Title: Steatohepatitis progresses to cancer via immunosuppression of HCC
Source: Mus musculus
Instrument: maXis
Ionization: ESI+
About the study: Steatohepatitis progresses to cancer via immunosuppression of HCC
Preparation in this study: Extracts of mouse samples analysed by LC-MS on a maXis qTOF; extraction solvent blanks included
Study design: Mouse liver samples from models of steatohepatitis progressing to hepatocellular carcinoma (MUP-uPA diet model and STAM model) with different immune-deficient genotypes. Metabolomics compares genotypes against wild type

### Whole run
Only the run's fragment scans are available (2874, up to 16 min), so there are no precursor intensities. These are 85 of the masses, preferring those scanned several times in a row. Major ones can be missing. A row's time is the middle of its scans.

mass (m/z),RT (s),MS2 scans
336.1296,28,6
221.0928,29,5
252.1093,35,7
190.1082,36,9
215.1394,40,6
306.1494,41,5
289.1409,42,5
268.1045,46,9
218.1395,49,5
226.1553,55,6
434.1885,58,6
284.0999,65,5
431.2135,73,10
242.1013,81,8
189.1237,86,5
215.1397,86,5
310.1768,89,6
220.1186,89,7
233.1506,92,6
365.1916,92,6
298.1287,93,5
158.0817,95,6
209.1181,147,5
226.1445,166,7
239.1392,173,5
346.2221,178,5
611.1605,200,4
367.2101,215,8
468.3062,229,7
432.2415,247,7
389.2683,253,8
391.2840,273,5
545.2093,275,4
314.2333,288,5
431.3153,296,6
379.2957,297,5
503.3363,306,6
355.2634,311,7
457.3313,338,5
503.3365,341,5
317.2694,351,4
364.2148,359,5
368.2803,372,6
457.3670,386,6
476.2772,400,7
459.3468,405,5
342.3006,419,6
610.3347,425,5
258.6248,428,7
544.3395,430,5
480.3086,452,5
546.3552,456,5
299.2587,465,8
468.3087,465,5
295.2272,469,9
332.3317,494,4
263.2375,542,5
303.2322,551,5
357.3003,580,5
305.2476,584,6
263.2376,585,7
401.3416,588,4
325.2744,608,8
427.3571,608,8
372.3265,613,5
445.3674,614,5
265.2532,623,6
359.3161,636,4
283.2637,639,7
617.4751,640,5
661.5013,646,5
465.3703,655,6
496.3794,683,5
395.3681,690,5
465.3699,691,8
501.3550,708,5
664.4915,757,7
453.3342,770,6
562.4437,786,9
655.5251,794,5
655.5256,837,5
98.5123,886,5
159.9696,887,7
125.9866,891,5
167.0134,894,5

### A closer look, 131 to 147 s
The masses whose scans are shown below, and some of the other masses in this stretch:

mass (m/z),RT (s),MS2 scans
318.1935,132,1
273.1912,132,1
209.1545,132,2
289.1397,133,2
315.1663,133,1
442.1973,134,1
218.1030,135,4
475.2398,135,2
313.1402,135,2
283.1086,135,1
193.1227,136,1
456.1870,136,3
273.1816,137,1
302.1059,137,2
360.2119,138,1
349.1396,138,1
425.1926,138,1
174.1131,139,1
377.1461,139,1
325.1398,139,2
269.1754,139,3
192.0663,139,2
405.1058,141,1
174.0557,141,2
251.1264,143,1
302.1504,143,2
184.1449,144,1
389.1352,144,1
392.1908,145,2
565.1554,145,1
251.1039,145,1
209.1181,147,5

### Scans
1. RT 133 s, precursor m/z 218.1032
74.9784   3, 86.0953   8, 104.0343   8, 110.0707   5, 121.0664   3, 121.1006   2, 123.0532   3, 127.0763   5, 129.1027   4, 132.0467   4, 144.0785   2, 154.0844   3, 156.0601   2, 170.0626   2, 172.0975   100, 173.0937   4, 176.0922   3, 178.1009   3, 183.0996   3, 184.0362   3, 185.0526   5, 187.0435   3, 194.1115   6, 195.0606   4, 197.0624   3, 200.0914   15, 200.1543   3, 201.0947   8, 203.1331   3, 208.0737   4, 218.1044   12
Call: C9H16NO5+; most likely C9H15NO5 as [M+H]+. No structure assigned. (p = 0.90). Likely class: Carboxylic acids and derivatives.
Peak assignments:
  104.0343: C3H6NO3+ (C6H10O2 lost)
  127.0763: C7H11O2+ (C2H5NO3 lost)
  172.0975: C8H14NO3+ (CH2O2 lost)
  200.0914: C9H14NO4+ (H2O lost)
  218.1044: C9H16NO5+ precursor

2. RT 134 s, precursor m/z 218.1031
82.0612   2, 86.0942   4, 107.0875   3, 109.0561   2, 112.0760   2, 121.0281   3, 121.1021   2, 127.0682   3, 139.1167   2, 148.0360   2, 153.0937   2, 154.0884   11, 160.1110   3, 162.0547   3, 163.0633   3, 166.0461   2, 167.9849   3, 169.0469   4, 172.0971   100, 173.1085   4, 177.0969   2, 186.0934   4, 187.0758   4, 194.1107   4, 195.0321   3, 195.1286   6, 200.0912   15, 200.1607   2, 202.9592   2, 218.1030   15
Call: C9H16NO5+; most likely C9H15NO5 as [M+H]+. No structure assigned. (p = 0.92). Likely class: Carboxylic acids and derivatives.
Peak assignments:
  172.0971: C8H14NO3+ (CH2O2 lost)
  200.0912: C9H14NO4+ (H2O lost)
  218.1030: C9H16NO5+ precursor

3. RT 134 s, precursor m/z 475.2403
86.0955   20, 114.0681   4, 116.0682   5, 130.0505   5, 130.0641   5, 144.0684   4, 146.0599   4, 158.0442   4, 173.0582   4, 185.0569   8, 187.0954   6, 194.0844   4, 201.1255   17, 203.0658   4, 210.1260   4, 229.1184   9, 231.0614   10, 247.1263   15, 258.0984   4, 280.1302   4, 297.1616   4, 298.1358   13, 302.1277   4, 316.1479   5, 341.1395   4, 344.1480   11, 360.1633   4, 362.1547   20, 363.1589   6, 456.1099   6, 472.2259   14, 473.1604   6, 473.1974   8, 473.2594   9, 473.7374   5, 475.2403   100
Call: Ion formula probably C20H35N4O9+. The call may need more than this one scan. (p = 0.51).
Peak assignments:
  86.0955: C5H12N+
  130.0505: C5H8NO3+
  144.0684: C9H8N2+•
  146.0599: C9H8NO+
  173.0582: C9H7N3O+•
  185.0569: C7H9N2O4+
  194.0844: C13H10N2+•
  201.1255: C12H15N3+•
  203.0658: C7H11N2O5+
  210.1260: C12H18O3+•
  229.1184: C10H17N2O4+
  231.0614: C8H11N2O6+
  258.0984: C11H16NO6+
  280.1302: C13H18N3O4+ (C7H17NO5 lost)
  297.1616: C18H21N2O2+
  341.1395: C18H19N3O4+•
  360.1633: C14H24N4O7+•
  362.1547: C14H24N3O8+ (C6H11NO lost)
  475.2403: C20H35N4O9+ precursor

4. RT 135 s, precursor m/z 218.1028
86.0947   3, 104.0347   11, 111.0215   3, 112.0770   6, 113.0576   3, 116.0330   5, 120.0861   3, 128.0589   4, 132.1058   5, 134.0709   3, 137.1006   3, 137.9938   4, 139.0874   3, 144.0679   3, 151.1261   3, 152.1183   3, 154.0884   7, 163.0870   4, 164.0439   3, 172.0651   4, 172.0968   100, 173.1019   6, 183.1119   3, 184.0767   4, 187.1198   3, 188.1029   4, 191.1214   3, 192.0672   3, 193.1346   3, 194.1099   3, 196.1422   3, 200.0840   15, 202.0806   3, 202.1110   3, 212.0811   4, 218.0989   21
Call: C9H16NO5+; most likely C9H15NO5 as [M+H]+. No structure assigned. (p = 0.86). Likely class: Carboxylic acids and derivatives.
Peak assignments:
  104.0347: C3H6NO3+ (C6H10O2 lost)
  112.0770: C6H10NO+ (C3H6O4 lost)
  172.0968: C8H14NO3+ (CH2O2 lost)

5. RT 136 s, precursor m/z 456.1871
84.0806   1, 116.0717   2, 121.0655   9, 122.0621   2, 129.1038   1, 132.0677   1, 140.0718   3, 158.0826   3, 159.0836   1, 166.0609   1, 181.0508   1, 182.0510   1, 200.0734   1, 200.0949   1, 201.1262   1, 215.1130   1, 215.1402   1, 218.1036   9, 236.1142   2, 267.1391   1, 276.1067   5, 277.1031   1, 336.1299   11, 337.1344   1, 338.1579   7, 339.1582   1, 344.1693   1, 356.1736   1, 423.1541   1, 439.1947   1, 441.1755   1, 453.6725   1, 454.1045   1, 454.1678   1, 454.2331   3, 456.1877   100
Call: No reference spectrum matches. No formula scored well. Fragments with one fitting formula: 140.0718 C7H10NO2+, 121.0655 C8H9O+, 116.0717 C5H10NO2+, 84.0806 C5H10N+.

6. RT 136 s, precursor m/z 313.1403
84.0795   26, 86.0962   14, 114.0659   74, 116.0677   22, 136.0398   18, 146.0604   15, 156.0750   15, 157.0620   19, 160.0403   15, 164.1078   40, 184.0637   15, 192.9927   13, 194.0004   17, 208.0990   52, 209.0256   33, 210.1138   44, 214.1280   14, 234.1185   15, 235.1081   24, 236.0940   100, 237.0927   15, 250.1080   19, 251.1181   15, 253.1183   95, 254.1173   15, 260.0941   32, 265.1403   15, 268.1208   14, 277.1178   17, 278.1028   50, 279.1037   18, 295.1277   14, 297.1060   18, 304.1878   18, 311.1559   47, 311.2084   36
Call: Ion formula probably C14H21N2O6+. This scan alone may not settle the call.

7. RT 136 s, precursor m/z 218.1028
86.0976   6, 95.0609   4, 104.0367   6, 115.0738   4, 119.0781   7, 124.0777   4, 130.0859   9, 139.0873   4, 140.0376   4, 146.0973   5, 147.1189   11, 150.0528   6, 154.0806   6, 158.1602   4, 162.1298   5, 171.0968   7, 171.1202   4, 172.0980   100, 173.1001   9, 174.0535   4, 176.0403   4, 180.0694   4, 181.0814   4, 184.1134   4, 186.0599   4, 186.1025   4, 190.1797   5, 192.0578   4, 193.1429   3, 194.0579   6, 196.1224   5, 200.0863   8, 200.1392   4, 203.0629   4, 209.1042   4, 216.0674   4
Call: C9H16NO5+; most likely C9H15NO5 as [M+H]+. No structure assigned. (p = 0.86).
Peak assignments:
  86.0976: C5H12N+ (C4H4O5 lost)
  130.0859: C6H12NO2+ (C3H4O3 lost)
  172.0980: C8H14NO3+ (CH2O2 lost)

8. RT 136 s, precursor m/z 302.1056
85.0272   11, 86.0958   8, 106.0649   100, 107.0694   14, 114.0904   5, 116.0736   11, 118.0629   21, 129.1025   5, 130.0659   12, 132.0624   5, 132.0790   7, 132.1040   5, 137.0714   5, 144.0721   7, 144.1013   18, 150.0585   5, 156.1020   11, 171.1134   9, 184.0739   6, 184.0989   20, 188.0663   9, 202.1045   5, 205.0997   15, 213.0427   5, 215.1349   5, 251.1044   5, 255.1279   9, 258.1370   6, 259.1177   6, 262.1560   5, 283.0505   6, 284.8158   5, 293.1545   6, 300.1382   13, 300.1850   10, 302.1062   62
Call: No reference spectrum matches. No formula scored well. Fragments with one fitting formula: 130.0659 C9H8N+, 106.0649 C7H8N+, 86.0958 C5H12N+.

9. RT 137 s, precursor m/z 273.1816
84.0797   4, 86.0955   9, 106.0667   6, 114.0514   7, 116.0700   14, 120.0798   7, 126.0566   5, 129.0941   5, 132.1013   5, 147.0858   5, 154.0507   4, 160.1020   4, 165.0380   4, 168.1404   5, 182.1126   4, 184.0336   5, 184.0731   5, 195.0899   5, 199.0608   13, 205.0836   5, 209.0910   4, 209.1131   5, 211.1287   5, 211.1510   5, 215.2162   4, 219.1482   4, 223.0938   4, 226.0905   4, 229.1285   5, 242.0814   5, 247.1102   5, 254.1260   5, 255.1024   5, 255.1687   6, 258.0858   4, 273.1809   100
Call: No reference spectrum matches. No formula scored well. Fragments with one fitting formula: 116.0700 C5H10NO2+.

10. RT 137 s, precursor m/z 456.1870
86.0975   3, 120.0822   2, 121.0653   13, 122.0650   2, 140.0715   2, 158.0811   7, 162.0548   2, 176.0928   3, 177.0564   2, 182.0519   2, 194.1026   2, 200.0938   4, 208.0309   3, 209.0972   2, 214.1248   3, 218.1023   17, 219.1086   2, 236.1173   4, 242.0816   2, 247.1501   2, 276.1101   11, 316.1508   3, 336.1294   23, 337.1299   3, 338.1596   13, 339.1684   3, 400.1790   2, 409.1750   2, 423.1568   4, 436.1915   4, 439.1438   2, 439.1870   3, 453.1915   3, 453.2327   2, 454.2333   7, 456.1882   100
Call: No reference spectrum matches. No formula scored well. Fragments with one fitting formula: 140.0715 C7H10NO2+, 86.0975 C5H12N+.

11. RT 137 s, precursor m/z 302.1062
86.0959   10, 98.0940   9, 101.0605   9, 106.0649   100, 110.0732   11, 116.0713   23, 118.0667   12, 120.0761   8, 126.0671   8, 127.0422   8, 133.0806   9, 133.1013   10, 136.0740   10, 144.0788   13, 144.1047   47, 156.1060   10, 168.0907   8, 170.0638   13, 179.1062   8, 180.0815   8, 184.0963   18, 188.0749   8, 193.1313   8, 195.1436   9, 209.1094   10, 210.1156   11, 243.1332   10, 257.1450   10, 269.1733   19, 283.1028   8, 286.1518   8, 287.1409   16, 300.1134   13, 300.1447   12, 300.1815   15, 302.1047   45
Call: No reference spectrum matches. No formula scored well. Losses from the precursor: C5H8O4 to 170.0638. Fragments with one fitting formula: 133.1013 C10H13+, 116.0713 C5H10NO2+, 106.0649 C7H8N+, 101.0605 C5H9O2+, 86.0959 C5H12N+.

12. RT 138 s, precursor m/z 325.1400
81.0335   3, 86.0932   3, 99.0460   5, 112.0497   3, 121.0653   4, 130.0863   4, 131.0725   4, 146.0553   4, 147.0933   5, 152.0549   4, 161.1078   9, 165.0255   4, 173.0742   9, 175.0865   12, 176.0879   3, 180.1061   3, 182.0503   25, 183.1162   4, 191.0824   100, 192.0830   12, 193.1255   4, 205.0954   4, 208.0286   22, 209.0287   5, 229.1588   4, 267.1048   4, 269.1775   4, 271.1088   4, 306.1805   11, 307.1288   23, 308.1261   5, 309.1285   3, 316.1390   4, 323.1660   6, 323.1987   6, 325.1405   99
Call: [M+H]+ of C15H20N2O6; probably Quinoxalinedione + 2Methyl +, Cc1cc2[nH]c(=O)c(=O)n(CC(O)C(O)C(O)CO)c2cc1C or a near isomer. (p = 0.75). Likely class: Diazanaphthalenes.
Peak assignments:
  130.0863: C6H12NO2+ (C9H9NO4 lost)
  152.0549: C4H10NO5+ (C11H11NO lost)
  161.1078: C10H13N2+ (C5H8O6 lost)
  175.0865: C10H11N2O+ (C5H10O5 lost)
  191.0824: C10H11N2O2+ (C5H10O4 lost)
  307.1288: C15H19N2O5+ (H2O lost)
  325.1405: C15H21N2O6+ precursor
Candidates for C15H20N2O6 [M+H]+, with the chance of each:
  Quinoxalinedione + 2Methyl +, Cc1cc2[nH]c(=O)c(=O)n(CC(O)C(O)C(O)CO)c2cc1C: 0.43
  Cc1cc2[nH]c(=O)c(=O)n(C(O)C(O)C(O)CCO)c2cc1C (in silico): 0.05
  not listed: 0.52

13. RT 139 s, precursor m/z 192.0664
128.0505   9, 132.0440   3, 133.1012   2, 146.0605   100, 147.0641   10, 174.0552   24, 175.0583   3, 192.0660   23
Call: Likely (2-oxo-2,3-dihydro-1H-indol-3-yl)acetic acid, O=C(O)CC1C(O)=Nc2ccccc21 (C10H9NO3, [M+H]+). (p = 0.78). Likely class: Indoles and derivatives.
Peak assignments:
  128.0505: C9H6N+ (CH2O2 + H2O lost)
  146.0605: C9H8NO+ (CH2O2 lost)
  174.0552: C10H8NO2+ (H2O lost)
  192.0660: C10H10NO3+ precursor
Candidates for C10H9NO3 [M+H]+, with the chance of each:
  (2-oxo-2,3-dihydro-1H-indol-3-yl)acetic acid, O=C(O)CC1C(O)=Nc2ccccc21: 0.78
  4-hydroxy-1,2-dihydroquinoline-2-carboxylic acid, O=C(O)C1C=C(O)c2ccccc2N1: 0.03
  not listed: 0.19

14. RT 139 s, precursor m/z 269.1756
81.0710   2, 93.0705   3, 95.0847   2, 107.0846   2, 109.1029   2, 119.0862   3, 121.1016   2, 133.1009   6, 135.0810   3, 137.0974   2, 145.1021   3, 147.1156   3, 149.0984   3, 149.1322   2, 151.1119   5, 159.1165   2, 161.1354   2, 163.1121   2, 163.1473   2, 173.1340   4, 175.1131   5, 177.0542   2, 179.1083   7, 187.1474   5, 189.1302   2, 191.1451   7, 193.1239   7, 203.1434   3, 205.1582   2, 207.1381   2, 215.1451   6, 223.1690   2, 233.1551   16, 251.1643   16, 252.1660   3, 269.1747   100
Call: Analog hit: 14-Hydroxy-Parthenolide | C=C1C(=O)OC2C1CCC(CO)=CCCC1(C)OC21 | [M+H]+ | delta +4.0313 | +H4. Formula C15H24O4, [M+H]+. Treat the relationship as a lead only.
Peak assignments:
  81.0710: C6H9+ (C9H16O4 lost)
  93.0705: C7H9+ (C8H16O4 lost)
  95.0847: C7H11+ (C8H14O4 lost)
  119.0862: C9H11+ (C6H14O4 lost)
  121.1016: C9H13+ (C6H12O4 lost)
  133.1009: C10H13+ (C5H12O4 lost)
  135.0810: C9H11O+ (C6H14O3 lost)
  145.1021: C11H13+
  149.1322: C11H17+ (C4H8O4 lost)
  151.1119: C10H15O+ (C5H10O3 lost)
  159.1165: C12H15+
  163.1121: C11H15O+ (C4H10O3 lost)
  173.1340: C13H17+
  175.1131: C12H15O+
  187.1474: C14H19+
  193.1239: C12H17O2+ (C3H8O2 lost)
  203.1434: C14H19O+
  205.1582: C14H21O+ (CH2O2 + H2O lost)
  223.1690: C14H23O2+ (CH2O2 lost)
  233.1551: C15H21O2+ (2 H2O lost)
  251.1643: C15H23O3+ (H2O lost)
  269.1747: C15H25O4+ precursor

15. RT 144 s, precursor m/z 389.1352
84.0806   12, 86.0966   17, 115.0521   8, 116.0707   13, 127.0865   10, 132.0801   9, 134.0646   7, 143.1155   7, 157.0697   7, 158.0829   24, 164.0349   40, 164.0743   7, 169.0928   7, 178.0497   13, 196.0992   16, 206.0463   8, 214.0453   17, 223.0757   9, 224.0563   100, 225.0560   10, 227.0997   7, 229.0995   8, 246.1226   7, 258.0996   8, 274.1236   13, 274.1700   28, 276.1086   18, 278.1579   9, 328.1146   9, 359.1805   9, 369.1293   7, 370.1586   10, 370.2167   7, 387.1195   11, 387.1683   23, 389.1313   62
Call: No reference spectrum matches. No formula scored well. Fragments with one fitting formula: 116.0707 C5H10NO2+, 86.0966 C5H12N+, 84.0806 C5H10N+.

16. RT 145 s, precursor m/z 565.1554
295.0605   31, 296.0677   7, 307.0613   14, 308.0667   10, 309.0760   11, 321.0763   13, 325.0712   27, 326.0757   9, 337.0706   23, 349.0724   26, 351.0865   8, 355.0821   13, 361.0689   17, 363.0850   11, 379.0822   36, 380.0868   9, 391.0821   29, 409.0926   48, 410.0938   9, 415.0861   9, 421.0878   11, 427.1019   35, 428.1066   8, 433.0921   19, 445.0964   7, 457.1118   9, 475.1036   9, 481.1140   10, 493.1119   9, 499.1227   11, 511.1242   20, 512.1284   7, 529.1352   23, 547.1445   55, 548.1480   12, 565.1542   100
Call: Isoschaftoside, O=c1cc(-c2ccc(O)cc2)oc2c(C3OC(CO)C(O)C(O)C3O)c(O)c(C3OCC(O)C(O)C3O)c(O)c12 or a close isomer (C26H28O14, [M+H]+). (p = 0.94). Likely class: Flavonoids.
Peak assignments:
  295.0605: C17H11O5+
  296.0677: C17H12O5+•
  307.0613: C18H11O5+
  308.0667: C18H12O5+•
  309.0760: C18H13O5+
  321.0763: C19H13O5+
  325.0712: C18H13O6+
  337.0706: C19H13O6+
  351.0865: C20H15O6+
  355.0821: C19H15O7+
  415.0861: C17H19O12+ (C9H10O2 lost)
  427.1019: C22H19O9+ (C4H10O5 lost)
  433.0921: C24H17O8+
  445.0964: C18H21O13+ (C8H8O lost)
  457.1118: C23H21O10+ (C3H8O4 lost)
  475.1036: C26H19O9+
  481.1140: C25H21O10+
  493.1119: C26H21O10+
  499.1227: C25H23O11+
  511.1242: C26H23O11+ (3 H2O lost)
  529.1352: C26H25O12+ (2 H2O lost)
  547.1445: C26H27O13+ (H2O lost)
  565.1542: C26H29O14+ precursor
Candidates for C26H28O14 [M+H]+, with the chance of each:
  Isoschaftoside, O=c1cc(-c2ccc(O)cc2)oc2c(C3OC(CO)C(O)C(O)C3O)c(O)c(C3OCC(O)C(O)C3O)c(O)c12: 0.31
  Schaftoside, O=c1cc(-c2ccc(O)cc2)oc2c(C3OCC(O)C(O)C3O)c(O)c(C3OC(CO)C(O)C(O)C3O)c(O)c12: 0.27
  Apigenin 6-C-glucoside 8-C-arabinoside, O=c1cc(-c2ccc(O)cc2)oc2c(C3OC(CO)C(O)C3O)c(O)c(C3OC(CO)C(O)C(O)C3O)c(O)c12: 0.04
  O=c1c(C2OCC(O)C(O)C2O)c(-c2ccc(O)cc2)oc2cc(O)c(C3OC(CO)C(O)C(O)C3O)c(O)c12: 0.03
  not listed: 0.35

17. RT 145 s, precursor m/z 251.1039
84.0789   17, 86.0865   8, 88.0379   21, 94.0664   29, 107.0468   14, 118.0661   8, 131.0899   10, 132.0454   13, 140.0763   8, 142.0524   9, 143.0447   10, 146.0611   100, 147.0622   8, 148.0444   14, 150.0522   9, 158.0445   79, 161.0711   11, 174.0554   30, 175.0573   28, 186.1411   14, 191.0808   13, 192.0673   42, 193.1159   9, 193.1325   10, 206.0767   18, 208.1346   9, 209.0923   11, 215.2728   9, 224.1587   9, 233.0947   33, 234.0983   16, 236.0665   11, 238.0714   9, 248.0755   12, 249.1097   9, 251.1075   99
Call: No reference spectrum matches. No formula scored well. Losses from the precursor: H2O to 233.0947. Fragments with one fitting formula: 143.0447 C5H7N2O3+, 118.0661 C8H8N+.

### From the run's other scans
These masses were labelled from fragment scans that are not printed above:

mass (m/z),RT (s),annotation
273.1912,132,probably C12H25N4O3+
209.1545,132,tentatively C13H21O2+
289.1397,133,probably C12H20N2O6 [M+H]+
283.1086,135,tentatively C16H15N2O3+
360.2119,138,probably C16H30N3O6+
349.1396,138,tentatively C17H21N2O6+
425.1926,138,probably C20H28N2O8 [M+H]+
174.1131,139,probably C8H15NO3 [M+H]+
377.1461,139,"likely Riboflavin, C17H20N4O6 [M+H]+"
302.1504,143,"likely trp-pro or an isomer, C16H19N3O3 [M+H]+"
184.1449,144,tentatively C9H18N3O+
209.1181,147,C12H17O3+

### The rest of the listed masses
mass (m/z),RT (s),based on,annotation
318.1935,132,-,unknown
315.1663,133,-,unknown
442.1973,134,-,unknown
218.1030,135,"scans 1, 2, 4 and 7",probably C9H15NO5 [M+H]+
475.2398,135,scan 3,tentatively C20H35N4O9+
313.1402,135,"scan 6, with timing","tentatively C14H21N2O6+, though it may just be [M+2Na-H]+ of the molecule that gives 269.1754 (C15H24O4)"
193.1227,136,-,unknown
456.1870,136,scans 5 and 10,unknown
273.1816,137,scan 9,unknown
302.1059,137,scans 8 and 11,unknown
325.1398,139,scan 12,"likely Quinoxalinedione + 2Methyl + or an isomer, C15H20N2O6 [M+H]+"
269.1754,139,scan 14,probably C15H24O4 [M+H]+
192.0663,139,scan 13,"likely (2-oxo-2,3-dihydro-1H-indol-3-yl)acetic acid, C10H9NO3 [M+H]+"
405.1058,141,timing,"probably [2M+Na]+ of the molecule that gives 192.0663 (likely (2-oxo-2,3-dihydro-1H-indol-3-yl)acetic acid)"
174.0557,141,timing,"probably [M+H-H2O]+ of the molecule that gives 192.0663 (likely (2-oxo-2,3-dihydro-1H-indol-3-yl)acetic acid)"
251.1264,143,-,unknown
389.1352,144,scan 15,unknown
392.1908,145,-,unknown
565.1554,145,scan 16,"Isoschaftoside or an isomer, C26H28O14 [M+H]+"
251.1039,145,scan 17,unknown

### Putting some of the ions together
- At 139 s, 3 masses probably come from one molecule, likely (2-oxo-2,3-dihydro-1H-indol-3-yl)acetic acid (C10H9NO3): 192.0663 [M+H]+, 174.0557 [M+H-H2O]+ and 405.1058 [2M+Na]+.